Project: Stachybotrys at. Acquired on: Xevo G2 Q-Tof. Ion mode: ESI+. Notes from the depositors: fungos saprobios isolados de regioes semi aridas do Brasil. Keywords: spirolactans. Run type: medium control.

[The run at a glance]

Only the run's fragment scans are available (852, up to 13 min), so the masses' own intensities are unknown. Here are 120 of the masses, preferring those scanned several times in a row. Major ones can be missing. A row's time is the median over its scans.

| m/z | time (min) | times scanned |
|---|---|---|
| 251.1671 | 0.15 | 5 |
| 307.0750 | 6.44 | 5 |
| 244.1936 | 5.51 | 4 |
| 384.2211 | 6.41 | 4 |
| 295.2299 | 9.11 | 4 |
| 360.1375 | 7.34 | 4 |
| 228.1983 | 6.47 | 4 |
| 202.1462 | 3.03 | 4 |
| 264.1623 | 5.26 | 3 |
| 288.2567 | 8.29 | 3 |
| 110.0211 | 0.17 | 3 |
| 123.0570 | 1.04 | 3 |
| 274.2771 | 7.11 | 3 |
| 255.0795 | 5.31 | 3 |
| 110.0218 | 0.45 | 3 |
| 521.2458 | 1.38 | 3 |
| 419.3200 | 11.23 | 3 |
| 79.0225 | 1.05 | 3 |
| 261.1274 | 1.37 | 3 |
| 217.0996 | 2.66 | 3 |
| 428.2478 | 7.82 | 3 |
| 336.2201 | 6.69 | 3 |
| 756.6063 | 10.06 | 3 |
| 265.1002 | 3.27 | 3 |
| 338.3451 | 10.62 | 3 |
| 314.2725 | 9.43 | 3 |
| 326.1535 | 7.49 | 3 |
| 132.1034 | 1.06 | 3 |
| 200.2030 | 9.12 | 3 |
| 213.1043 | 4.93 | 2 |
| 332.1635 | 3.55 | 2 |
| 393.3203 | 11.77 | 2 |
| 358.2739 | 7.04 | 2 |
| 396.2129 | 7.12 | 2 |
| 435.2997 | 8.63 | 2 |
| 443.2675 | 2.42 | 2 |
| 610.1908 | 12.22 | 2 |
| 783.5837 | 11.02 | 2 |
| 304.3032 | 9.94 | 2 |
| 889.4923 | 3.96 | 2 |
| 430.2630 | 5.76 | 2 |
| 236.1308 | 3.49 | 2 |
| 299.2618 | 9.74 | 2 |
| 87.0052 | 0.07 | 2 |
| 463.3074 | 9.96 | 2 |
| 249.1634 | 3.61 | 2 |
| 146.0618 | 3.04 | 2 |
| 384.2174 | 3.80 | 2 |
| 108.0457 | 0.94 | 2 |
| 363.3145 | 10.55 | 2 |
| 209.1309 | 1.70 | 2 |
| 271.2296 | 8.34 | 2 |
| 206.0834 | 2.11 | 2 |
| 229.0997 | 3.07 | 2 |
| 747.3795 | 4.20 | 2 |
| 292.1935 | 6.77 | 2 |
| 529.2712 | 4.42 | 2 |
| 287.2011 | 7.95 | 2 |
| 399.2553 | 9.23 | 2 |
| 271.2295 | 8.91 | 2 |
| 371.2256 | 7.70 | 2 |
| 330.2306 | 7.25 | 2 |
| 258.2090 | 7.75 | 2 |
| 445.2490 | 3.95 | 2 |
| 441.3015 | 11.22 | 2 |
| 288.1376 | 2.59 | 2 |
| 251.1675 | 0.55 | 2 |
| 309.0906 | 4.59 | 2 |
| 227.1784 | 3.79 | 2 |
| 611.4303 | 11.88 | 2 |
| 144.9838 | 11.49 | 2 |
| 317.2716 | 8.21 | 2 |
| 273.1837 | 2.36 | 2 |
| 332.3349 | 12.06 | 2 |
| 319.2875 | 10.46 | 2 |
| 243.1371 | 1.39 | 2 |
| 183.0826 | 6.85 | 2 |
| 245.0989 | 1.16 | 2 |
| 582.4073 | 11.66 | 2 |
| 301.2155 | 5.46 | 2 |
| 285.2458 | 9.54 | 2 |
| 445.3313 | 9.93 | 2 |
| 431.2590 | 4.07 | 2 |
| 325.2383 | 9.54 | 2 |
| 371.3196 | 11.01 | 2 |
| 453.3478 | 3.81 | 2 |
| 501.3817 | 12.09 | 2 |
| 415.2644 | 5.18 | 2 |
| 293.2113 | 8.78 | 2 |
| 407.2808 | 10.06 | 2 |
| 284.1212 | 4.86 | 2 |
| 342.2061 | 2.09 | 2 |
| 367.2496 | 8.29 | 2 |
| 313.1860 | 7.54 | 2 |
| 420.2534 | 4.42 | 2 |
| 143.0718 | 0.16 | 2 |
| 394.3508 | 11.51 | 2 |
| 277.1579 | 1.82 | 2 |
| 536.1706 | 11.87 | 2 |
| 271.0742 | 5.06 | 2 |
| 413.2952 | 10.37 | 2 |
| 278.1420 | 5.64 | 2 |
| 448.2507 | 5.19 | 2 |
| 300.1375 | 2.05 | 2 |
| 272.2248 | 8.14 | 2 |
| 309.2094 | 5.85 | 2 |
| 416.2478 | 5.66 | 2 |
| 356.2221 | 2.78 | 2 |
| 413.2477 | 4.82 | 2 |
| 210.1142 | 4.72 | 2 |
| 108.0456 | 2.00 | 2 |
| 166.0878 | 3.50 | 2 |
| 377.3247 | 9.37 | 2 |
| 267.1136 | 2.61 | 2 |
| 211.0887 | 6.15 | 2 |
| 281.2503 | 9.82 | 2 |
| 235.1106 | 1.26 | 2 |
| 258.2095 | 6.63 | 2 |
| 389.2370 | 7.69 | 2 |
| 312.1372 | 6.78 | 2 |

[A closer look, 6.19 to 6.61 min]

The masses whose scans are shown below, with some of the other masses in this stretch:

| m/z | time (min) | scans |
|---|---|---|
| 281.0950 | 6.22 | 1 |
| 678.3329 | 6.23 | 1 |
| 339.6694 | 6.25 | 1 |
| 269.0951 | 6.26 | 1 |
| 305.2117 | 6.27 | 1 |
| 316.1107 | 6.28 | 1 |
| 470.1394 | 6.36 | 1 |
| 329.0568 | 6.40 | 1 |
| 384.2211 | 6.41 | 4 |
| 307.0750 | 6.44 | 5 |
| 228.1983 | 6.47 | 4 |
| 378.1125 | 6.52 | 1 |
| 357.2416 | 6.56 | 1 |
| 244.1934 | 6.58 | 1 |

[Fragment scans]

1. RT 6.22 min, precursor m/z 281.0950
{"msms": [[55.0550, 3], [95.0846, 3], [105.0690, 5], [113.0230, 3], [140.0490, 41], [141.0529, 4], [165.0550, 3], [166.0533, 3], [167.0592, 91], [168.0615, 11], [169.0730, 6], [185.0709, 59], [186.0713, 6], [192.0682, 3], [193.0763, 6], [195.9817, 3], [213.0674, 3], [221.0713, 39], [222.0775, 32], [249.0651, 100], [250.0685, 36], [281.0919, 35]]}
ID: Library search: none. Candidate ion formulas, none certain: C16H13N2O3+ 0.85. The first would be C16H12N2O3 as [M+H]+. Assuming C16H13N2O3+: assigned product ions: 249.0651 C15H9N2O2+, 221.0713 C14H9N2O+, 193.0763 C13H9N2+, 185.0709 C11H9N2O+, 167.0592 C11H7N2+, 140.0490 C10H6N+, 105.0690 C8H9+. Neutral losses: CH4O to 249.0651, C2H4O2 to 221.0713.

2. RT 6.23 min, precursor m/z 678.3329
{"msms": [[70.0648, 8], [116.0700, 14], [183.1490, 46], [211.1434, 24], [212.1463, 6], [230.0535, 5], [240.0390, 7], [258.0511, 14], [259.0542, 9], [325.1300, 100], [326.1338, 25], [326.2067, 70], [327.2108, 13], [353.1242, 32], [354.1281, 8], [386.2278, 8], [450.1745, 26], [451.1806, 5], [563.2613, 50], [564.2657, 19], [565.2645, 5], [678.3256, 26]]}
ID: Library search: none. Formula: undetermined. Low-mass fragments fit 116.0700 C5H10NO2+, 70.0648 C4H8N+.

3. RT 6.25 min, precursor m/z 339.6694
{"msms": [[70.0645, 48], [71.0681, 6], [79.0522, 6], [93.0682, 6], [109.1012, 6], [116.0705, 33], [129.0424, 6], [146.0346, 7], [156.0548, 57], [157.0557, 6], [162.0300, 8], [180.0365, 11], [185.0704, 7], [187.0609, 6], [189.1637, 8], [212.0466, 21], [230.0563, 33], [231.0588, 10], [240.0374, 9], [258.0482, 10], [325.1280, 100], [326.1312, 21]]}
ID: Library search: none. Formula: undetermined. Low-mass fragments fit 116.0705 C5H10NO2+, 109.1012 C8H13+, 70.0645 C4H8N+. Commonly read as 70.0645 (proline immonium), though other structures fit.

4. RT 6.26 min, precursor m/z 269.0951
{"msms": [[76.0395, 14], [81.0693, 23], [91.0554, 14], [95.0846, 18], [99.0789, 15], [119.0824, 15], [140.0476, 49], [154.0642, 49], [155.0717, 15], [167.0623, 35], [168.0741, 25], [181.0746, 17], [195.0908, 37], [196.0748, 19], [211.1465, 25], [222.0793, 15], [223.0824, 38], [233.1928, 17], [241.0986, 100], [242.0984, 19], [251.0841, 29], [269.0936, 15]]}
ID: Tentative composition C15H13N2O3+.

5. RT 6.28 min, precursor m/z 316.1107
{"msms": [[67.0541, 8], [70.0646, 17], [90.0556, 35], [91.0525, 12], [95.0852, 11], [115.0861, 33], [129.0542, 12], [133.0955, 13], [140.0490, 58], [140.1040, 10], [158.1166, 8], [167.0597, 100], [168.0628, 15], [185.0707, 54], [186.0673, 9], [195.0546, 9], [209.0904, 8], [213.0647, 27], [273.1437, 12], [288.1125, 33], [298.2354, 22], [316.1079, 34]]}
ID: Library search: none. Formula: undetermined. Neutral losses: CO to 288.1125. Low-mass fragments fit 115.0861 C5H11N2O+, 95.0852 C7H11+, 90.0556 C3H8NO2+, 70.0646 C4H8N+, 67.0541 C5H7+. Commonly read as 70.0646 (proline immonium), though other structures fit.

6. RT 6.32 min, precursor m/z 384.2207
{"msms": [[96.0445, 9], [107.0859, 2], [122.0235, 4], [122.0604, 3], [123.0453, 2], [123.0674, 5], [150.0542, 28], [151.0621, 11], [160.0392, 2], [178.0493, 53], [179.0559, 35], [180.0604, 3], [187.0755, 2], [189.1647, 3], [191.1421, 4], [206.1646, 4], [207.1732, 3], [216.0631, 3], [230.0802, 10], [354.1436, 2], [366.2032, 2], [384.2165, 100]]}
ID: [M+H]+ of C23H29NO4; a weak lead is Chartarlactam E, CC1CCC2C(C)(C)C(=O)CCC2(C)C12Cc1c(O)cc3c(c1O2)CNC3=O or something close to it. (p = 0.50). Likely class: Isoindoles and derivatives.
Structure candidates for C23H29NO4 [M+H]+, most likely first: Chartarlactam E, CC1CCC2C(C)(C)C(=O)CCC2(C)C12Cc1c(O)cc3c(c1O2)CNC3=O: 0.14; CC1CCC2C(C)(C)C(=O)CCC23Oc2c(cc(O)c4c2CNC4=O)CC13C: 0.08; CC1CCC2C(C)(C)C3OC3CC23Oc2c(c(O)cc4c2CNC4=O)CC13C: 0.06; none of these: 0.72
Peak formulas, by exact mass: 96.0445 = C5H6NO+; 107.0859 = C8H11+; 122.0235 = C6H4NO2+; 122.0604 = C7H8NO+; 123.0674 = C7H9NO+•; 150.0542 = C8H8NO2+; 151.0621 = C8H9NO2+•; 160.0392 = C9H6NO2+; 178.0493 = C9H8NO3+; 187.0755 = C12H11O2+ loss of C11H19NO2; 189.1647 = C14H21+ loss of C9H9NO4; 191.1421 = C13H19O+ loss of C10H11NO3; 207.1732 = C14H23O+ loss of C9H7NO3; 230.0802 = C13H12NO3+ loss of C10H18O; 366.2032 = C23H28NO3+ loss of H2O; 384.2165 = precursor

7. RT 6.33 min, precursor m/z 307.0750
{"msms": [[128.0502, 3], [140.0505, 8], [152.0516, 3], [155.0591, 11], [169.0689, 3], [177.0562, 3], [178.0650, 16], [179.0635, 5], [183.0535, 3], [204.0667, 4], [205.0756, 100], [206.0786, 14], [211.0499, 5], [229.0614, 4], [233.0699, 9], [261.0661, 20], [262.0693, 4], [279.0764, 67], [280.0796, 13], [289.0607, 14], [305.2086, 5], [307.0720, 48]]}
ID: Ion C17H11N2O4+, likely [M+H]+ of C17H10N2O4; structure open. (p = 0.81).
Structure candidates for C17H10N2O4 [M+H]+, most likely first: O=C(O)c1cc2c([nH]c3ccccc32)c(C(=O)c2ccco2)n1 (in silico): 0.09; 2,3-bis(furan-2-yl)quinoxaline-6-carboxylic acid, O=C(O)c1ccc2nc(-c3ccco3)c(-c3ccco3)nc2c1: 0.04; none of these: 0.87
Peak formulas, by exact mass: 155.0591 = C10H7N2+ loss of C7H4O4; 178.0650 = C13H8N+ loss of C4H3NO4; 205.0756 = C14H9N2+ loss of C3H2O4; 211.0499 = C12H7N2O2+ loss of C5H4O2; 233.0699 = C15H9N2O+ loss of C2H2O3; 261.0661 = C16H9N2O2+ loss of CH2O2; 279.0764 = C16H11N2O3+ loss of CO; 289.0607 = C17H9N2O3+ loss of H2O; 307.0720 = precursor

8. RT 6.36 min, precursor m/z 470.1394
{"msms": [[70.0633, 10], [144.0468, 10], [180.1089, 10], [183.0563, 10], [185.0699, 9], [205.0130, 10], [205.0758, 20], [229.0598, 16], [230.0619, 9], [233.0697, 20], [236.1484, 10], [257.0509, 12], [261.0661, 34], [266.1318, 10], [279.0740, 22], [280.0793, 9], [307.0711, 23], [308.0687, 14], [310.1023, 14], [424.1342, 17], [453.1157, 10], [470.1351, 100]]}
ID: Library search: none. Candidate ion formulas, none certain: C21H25N3NaO6S+ 0.14; C23H24N3O6S+ 0.10.

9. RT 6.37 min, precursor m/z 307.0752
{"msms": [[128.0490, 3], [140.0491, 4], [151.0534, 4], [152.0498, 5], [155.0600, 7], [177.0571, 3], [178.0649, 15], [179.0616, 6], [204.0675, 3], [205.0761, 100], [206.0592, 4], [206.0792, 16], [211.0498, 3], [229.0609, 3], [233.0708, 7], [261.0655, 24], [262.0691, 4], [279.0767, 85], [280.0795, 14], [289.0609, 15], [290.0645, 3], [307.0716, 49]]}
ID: Ion C17H11N2O4+, likely [M+H]+ of C17H10N2O4; structure open. (p = 0.81).
Structure candidates for C17H10N2O4 [M+H]+, most likely first: O=C(O)c1cc2c([nH]c3ccccc32)c(C(=O)c2ccco2)n1 (in silico): 0.09; 2,3-bis(furan-2-yl)quinoxaline-6-carboxylic acid, O=C(O)c1ccc2nc(-c3ccco3)c(-c3ccco3)nc2c1: 0.04; none of these: 0.87
Peak formulas, by exact mass: 152.0498 = C11H6N+ loss of C6H5NO4; 155.0600 = C10H7N2+ loss of C7H4O4; 178.0649 = C13H8N+ loss of C4H3NO4; 205.0761 = C14H9N2+ loss of C3H2O4; 233.0708 = C15H9N2O+ loss of C2H2O3; 261.0655 = C16H9N2O2+ loss of CH2O2; 279.0767 = C16H11N2O3+ loss of CO; 289.0609 = C17H9N2O3+ loss of H2O; 307.0716 = precursor

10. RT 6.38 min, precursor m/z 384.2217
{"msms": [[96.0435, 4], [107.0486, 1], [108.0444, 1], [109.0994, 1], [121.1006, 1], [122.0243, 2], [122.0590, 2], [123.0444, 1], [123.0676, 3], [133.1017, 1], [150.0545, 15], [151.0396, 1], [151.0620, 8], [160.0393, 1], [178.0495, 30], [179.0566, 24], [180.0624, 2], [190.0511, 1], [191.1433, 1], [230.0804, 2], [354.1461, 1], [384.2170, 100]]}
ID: [M+H]+ of C23H29NO4; a weak lead is Chartarlactam E, CC1CCC2C(C)(C)C(=O)CCC2(C)C12Cc1c(O)cc3c(c1O2)CNC3=O or something close to it. (p = 0.51).
Structure candidates for C23H29NO4 [M+H]+, most likely first: Chartarlactam E, CC1CCC2C(C)(C)C(=O)CCC2(C)C12Cc1c(O)cc3c(c1O2)CNC3=O: 0.14; CC1CCC2C(C)(C)C(=O)CCC23Oc2c(cc(O)c4c2CNC4=O)CC13C: 0.08; CC1CCC2C(C)(C)C3OC3CC23Oc2c(c(O)cc4c2CNC4=O)CC13C: 0.06; none of these: 0.72
Peak formulas, by exact mass: 96.0435 = C5H6NO+; 122.0243 = C6H4NO2+; 122.0590 = C7H8NO+; 123.0444 = C7H7O2+; 123.0676 = C7H9NO+•; 150.0545 = C8H8NO2+; 151.0396 = C8H7O3+; 151.0620 = C8H9NO2+•; 178.0495 = C9H8NO3+; 179.0566 = C9H9NO3+•; 230.0804 = C13H12NO3+ loss of C10H18O; 384.2170 = precursor

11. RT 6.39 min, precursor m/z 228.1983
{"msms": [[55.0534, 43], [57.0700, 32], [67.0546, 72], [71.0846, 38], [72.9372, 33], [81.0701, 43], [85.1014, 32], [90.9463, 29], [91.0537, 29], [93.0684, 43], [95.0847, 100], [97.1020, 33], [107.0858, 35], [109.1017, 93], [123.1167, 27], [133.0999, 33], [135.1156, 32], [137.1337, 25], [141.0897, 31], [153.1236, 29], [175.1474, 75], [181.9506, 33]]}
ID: Ion C13H26NO2+, likely [M+NH4]+ of C13H22O2; structure open. (p = 0.84).
Peak formulas, by exact mass: 55.0534 = C4H7+ loss of C9H19NO2; 57.0700 = C4H9+ loss of C9H17NO2; 67.0546 = C5H7+ loss of C8H19NO2; 71.0846 = C5H11+ loss of C8H15NO2; 81.0701 = C6H9+ loss of C7H17NO2; 85.1014 = C6H13+ loss of C7H13NO2; 91.0537 = C7H7+; 95.0847 = C7H11+ loss of C6H15NO2; 97.1020 = C7H13+ loss of C6H13NO2; 107.0858 = C8H11+; 109.1017 = C8H13+ loss of C5H13NO2; 123.1167 = C9H15+ loss of C4H11NO2; 133.0999 = C10H13+; 135.1156 = C10H15+; 141.0897 = C8H13O2+ loss of C5H13N; 175.1474 = C13H19+ loss of 2 H2O + NH3

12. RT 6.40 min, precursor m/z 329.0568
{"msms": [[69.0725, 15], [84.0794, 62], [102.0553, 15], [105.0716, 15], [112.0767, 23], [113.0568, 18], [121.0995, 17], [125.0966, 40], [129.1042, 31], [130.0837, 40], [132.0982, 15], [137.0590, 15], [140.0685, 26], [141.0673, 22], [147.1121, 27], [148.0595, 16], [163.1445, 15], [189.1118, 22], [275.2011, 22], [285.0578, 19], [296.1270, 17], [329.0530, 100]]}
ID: Comes out with scan 7, and the two masses fit one molecule, C17H10N2O4, as [M+H]+ there and [M+Na]+ here. That would make the ion C17H10N2NaO4+.

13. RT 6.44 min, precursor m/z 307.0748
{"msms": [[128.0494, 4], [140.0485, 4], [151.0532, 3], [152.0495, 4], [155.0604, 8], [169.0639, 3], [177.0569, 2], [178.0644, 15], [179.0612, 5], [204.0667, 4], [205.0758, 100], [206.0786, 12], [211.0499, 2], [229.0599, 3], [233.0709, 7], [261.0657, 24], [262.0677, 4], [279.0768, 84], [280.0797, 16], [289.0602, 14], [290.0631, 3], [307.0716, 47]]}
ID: Ion C17H11N2O4+, likely [M+H]+ of C17H10N2O4; structure open. (p = 0.81).
Structure candidates for C17H10N2O4 [M+H]+, most likely first: O=C(O)c1cc2c([nH]c3ccccc32)c(C(=O)c2ccco2)n1 (in silico): 0.09; 2,3-bis(furan-2-yl)quinoxaline-6-carboxylic acid, O=C(O)c1ccc2nc(-c3ccco3)c(-c3ccco3)nc2c1: 0.04; none of these: 0.87
Peak formulas, by exact mass: 140.0485 = C10H6N+ loss of C7H5NO4; 152.0495 = C11H6N+ loss of C6H5NO4; 155.0604 = C10H7N2+ loss of C7H4O4; 178.0644 = C13H8N+ loss of C4H3NO4; 179.0612 = C12H7N2+ loss of C5H4O4; 205.0758 = C14H9N2+ loss of C3H2O4; 233.0709 = C15H9N2O+ loss of C2H2O3; 261.0657 = C16H9N2O2+ loss of CH2O2; 279.0768 = C16H11N2O3+ loss of CO; 289.0602 = C17H9N2O3+ loss of H2O; 307.0716 = precursor

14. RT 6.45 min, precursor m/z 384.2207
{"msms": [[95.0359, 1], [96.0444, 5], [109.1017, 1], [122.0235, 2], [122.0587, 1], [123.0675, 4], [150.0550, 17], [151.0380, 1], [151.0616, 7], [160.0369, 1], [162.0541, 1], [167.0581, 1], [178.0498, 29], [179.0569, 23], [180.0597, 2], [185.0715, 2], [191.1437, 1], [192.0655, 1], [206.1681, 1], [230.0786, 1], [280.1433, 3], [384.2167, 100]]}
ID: [M+H]+ of C23H29NO4; a weak lead is Chartarlactam E, CC1CCC2C(C)(C)C(=O)CCC2(C)C12Cc1c(O)cc3c(c1O2)CNC3=O or something close to it. (p = 0.50).
Structure candidates for C23H29NO4 [M+H]+, most likely first: Chartarlactam E, CC1CCC2C(C)(C)C(=O)CCC2(C)C12Cc1c(O)cc3c(c1O2)CNC3=O: 0.14; CC1CCC2C(C)(C)C(=O)CCC23Oc2c(cc(O)c4c2CNC4=O)CC13C: 0.08; CC1CCC2C(C)(C)C3OC3CC23Oc2c(c(O)cc4c2CNC4=O)CC13C: 0.06; none of these: 0.72
Peak formulas, by exact mass: 96.0444 = C5H6NO+; 122.0235 = C6H4NO2+; 122.0587 = C7H8NO+; 123.0675 = C7H9NO+•; 150.0550 = C8H8NO2+; 151.0616 = C8H9NO2+•; 178.0498 = C9H8NO3+; 179.0569 = C9H9NO3+•; 384.2167 = precursor

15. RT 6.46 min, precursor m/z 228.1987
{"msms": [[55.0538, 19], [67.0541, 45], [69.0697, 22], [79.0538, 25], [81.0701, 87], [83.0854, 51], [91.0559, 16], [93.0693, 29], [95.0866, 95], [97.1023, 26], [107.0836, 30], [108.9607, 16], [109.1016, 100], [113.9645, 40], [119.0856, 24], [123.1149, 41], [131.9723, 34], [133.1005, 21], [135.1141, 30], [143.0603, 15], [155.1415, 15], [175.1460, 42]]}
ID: Composition C13H26NO2+; not identified further.

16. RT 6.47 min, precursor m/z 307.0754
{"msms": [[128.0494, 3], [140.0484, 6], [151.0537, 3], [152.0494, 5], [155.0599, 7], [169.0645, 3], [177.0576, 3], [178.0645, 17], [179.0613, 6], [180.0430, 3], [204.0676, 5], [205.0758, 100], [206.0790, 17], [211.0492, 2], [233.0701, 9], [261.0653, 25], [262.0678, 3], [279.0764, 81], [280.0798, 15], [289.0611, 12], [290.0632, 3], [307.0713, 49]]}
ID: Ion C17H11N2O4+, likely [M+H]+ of C17H10N2O4; structure open. (p = 0.81).
Structure candidates for C17H10N2O4 [M+H]+, most likely first: O=C(O)c1cc2c([nH]c3ccccc32)c(C(=O)c2ccco2)n1 (in silico): 0.09; 2,3-bis(furan-2-yl)quinoxaline-6-carboxylic acid, O=C(O)c1ccc2nc(-c3ccco3)c(-c3ccco3)nc2c1: 0.04; none of these: 0.87
Peak formulas, by exact mass: 140.0484 = C10H6N+ loss of C7H5NO4; 152.0494 = C11H6N+ loss of C6H5NO4; 155.0599 = C10H7N2+ loss of C7H4O4; 178.0645 = C13H8N+ loss of C4H3NO4; 205.0758 = C14H9N2+ loss of C3H2O4; 233.0701 = C15H9N2O+ loss of C2H2O3; 261.0653 = C16H9N2O2+ loss of CH2O2; 279.0764 = C16H11N2O3+ loss of CO; 289.0611 = C17H9N2O3+ loss of H2O; 307.0713 = precursor

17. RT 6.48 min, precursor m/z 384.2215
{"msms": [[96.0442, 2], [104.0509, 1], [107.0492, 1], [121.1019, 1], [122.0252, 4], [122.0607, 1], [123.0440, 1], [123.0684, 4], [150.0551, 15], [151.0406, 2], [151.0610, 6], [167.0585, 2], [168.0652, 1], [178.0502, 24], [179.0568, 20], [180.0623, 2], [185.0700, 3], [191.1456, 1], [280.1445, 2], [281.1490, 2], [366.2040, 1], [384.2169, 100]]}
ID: [M+H]+ of C23H29NO4; a weak lead is Chartarlactam E, CC1CCC2C(C)(C)C(=O)CCC2(C)C12Cc1c(O)cc3c(c1O2)CNC3=O or something close to it. (p = 0.50).
Structure candidates for C23H29NO4 [M+H]+, most likely first: Chartarlactam E, CC1CCC2C(C)(C)C(=O)CCC2(C)C12Cc1c(O)cc3c(c1O2)CNC3=O: 0.14; CC1CCC2C(C)(C)C(=O)CCC23Oc2c(cc(O)c4c2CNC4=O)CC13C: 0.08; CC1CCC2C(C)(C)C3OC3CC23Oc2c(c(O)cc4c2CNC4=O)CC13C: 0.06; none of these: 0.72
Peak formulas, by exact mass: 96.0442 = C5H6NO+; 107.0492 = C7H7O+; 121.1019 = C9H13+; 122.0607 = C7H8NO+; 123.0440 = C7H7O2+; 123.0684 = C7H9NO+•; 150.0551 = C8H8NO2+; 168.0652 = C8H10NO3+; 178.0502 = C9H8NO3+; 179.0568 = C9H9NO3+•; 366.2040 = C23H28NO3+ loss of H2O; 384.2169 = precursor

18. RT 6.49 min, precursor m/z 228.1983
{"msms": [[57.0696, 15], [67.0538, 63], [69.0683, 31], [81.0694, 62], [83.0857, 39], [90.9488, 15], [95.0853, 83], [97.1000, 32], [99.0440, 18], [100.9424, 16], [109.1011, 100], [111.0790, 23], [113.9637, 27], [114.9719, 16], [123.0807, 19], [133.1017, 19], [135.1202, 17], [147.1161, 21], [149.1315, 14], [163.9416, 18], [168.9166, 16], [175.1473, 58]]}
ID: Composition C13H26NO2+; not identified further. (p = 0.99).
Peak formulas, by exact mass: 57.0696 = C4H9+ loss of C9H17NO2; 67.0538 = C5H7+ loss of C8H19NO2; 81.0694 = C6H9+ loss of C7H17NO2; 83.0857 = C6H11+ loss of C7H15NO2; 95.0853 = C7H11+ loss of C6H15NO2; 97.1000 = C7H13+ loss of C6H13NO2; 99.0440 = C5H7O2+ loss of C8H19N; 109.1011 = C8H13+ loss of C5H13NO2; 123.0807 = C8H11O+; 133.1017 = C10H13+; 147.1161 = C11H15+; 149.1315 = C11H17+; 175.1473 = C13H19+ loss of 2 H2O + NH3

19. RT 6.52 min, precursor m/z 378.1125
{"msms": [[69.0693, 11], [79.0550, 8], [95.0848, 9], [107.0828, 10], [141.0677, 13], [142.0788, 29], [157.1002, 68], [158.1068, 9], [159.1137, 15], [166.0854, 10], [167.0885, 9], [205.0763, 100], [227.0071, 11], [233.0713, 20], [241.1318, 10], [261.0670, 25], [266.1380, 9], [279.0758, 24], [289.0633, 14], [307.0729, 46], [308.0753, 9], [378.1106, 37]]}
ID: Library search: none. Formula: undetermined. Low-mass fragments fit 157.1002 C12H13+, 95.0848 C7H11+, 79.0550 C6H7+, 69.0693 C5H9+.

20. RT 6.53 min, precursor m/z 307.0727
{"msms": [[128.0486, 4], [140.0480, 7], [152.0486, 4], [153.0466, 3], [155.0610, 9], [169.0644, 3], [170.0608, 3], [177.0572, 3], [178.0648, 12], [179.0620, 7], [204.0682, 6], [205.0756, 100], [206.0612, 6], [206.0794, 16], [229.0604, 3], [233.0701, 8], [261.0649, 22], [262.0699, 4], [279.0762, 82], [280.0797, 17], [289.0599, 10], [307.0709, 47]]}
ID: Ion C17H11N2O4+, likely [M+H]+ of C17H10N2O4; structure open. (p = 0.81).
Structure candidates for C17H10N2O4 [M+H]+, most likely first: O=C(O)c1cc2c([nH]c3ccccc32)c(C(=O)c2ccco2)n1 (in silico): 0.09; 2,3-bis(furan-2-yl)quinoxaline-6-carboxylic acid, O=C(O)c1ccc2nc(-c3ccco3)c(-c3ccco3)nc2c1: 0.04; none of these: 0.87
Peak formulas, by exact mass: 128.0486 = C9H6N+ loss of C8H5NO4; 140.0480 = C10H6N+ loss of C7H5NO4; 152.0486 = C11H6N+ loss of C6H5NO4; 155.0610 = C10H7N2+ loss of C7H4O4; 178.0648 = C13H8N+ loss of C4H3NO4; 205.0756 = C14H9N2+ loss of C3H2O4; 233.0701 = C15H9N2O+ loss of C2H2O3; 261.0649 = C16H9N2O2+ loss of CH2O2; 279.0762 = C16H11N2O3+ loss of CO; 289.0599 = C17H9N2O3+ loss of H2O; 307.0709 = precursor

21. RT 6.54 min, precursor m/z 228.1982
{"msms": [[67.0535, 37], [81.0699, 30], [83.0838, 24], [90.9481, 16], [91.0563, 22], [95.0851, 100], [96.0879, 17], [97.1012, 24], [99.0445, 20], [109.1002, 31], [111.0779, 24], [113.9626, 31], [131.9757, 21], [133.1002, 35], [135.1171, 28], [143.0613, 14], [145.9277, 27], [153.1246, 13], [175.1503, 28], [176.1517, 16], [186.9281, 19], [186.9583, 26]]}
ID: Composition C13H26NO2+; not identified further. Some main peaks are unassigned, so the spectrum may be mixed.

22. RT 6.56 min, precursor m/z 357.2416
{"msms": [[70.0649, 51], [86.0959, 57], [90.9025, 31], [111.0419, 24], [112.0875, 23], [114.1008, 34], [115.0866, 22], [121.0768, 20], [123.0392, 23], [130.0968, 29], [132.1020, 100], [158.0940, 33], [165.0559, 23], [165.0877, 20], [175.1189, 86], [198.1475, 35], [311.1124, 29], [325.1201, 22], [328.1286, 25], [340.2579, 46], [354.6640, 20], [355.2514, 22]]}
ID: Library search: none. Candidate ion formulas, none certain: C18H33N2O5+ 0.15. Low-mass fragments fit 130.0968 C5H12N3O+, 115.0866 C5H11N2O+, 86.0959 C5H12N+, 70.0649 C4H8N+. Commonly read as 86.0959 (leucine or isoleucine immonium), 70.0649 (proline immonium), though other structures fit.

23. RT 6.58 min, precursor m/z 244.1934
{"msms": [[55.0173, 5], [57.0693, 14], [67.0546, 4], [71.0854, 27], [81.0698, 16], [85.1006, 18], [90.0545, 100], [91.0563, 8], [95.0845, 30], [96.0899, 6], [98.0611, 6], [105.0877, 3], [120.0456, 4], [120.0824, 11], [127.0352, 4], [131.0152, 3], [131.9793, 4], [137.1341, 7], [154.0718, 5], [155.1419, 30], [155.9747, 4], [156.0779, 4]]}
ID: Ion C13H26NO3+, likely [M+H]+ of C13H25NO3; structure open. (p = 0.93).
Structure candidates for C13H25NO3 [M+H]+, most likely first: Ala-C10:0, CCCCCCCCCC(=O)NC(C)C(=O)O: 0.24; none of these: 0.76
Peak formulas, by exact mass: 55.0173 = C3H3O+ loss of C10H23NO2; 57.0693 = C4H9+ loss of C9H17NO3; 71.0854 = C5H11+ loss of C8H15NO3; 81.0698 = C6H9+ loss of C7H17NO3; 85.1006 = C6H13+ loss of C7H13NO3; 90.0545 = C3H8NO2+ loss of C10H18O; 95.0845 = C7H11+ loss of C6H15NO3; 155.1419 = C10H19O+ loss of C3H7NO2

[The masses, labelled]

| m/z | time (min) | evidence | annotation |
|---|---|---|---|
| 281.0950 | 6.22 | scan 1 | unlabelled |
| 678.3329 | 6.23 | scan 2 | unlabelled |
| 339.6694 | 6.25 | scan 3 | unlabelled |
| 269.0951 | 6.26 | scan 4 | tentatively C15H13N2O3+ |
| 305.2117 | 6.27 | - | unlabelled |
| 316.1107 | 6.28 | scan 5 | unlabelled |
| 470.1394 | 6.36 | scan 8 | unlabelled |
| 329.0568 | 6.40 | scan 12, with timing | probably [M+Na]+ of the molecule that gives 307.0750 (C17H10N2O4) |
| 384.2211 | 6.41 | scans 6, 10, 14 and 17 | tentatively Chartarlactam E or an isomer, C23H29NO4 [M+H]+ |
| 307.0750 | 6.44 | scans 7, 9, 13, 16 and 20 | probably C17H10N2O4 [M+H]+ |
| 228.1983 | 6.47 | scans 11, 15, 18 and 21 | probably C13H22O2 [M+NH4]+ |
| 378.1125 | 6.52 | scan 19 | unlabelled |
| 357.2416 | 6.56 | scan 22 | unlabelled |
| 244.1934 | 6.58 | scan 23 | probably C13H25NO3 [M+H]+ |

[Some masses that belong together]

- At 6.44 min, 2 masses probably come from one molecule, C17H10N2O4: 307.0750 [M+H]+ and 329.0568 [M+Na]+.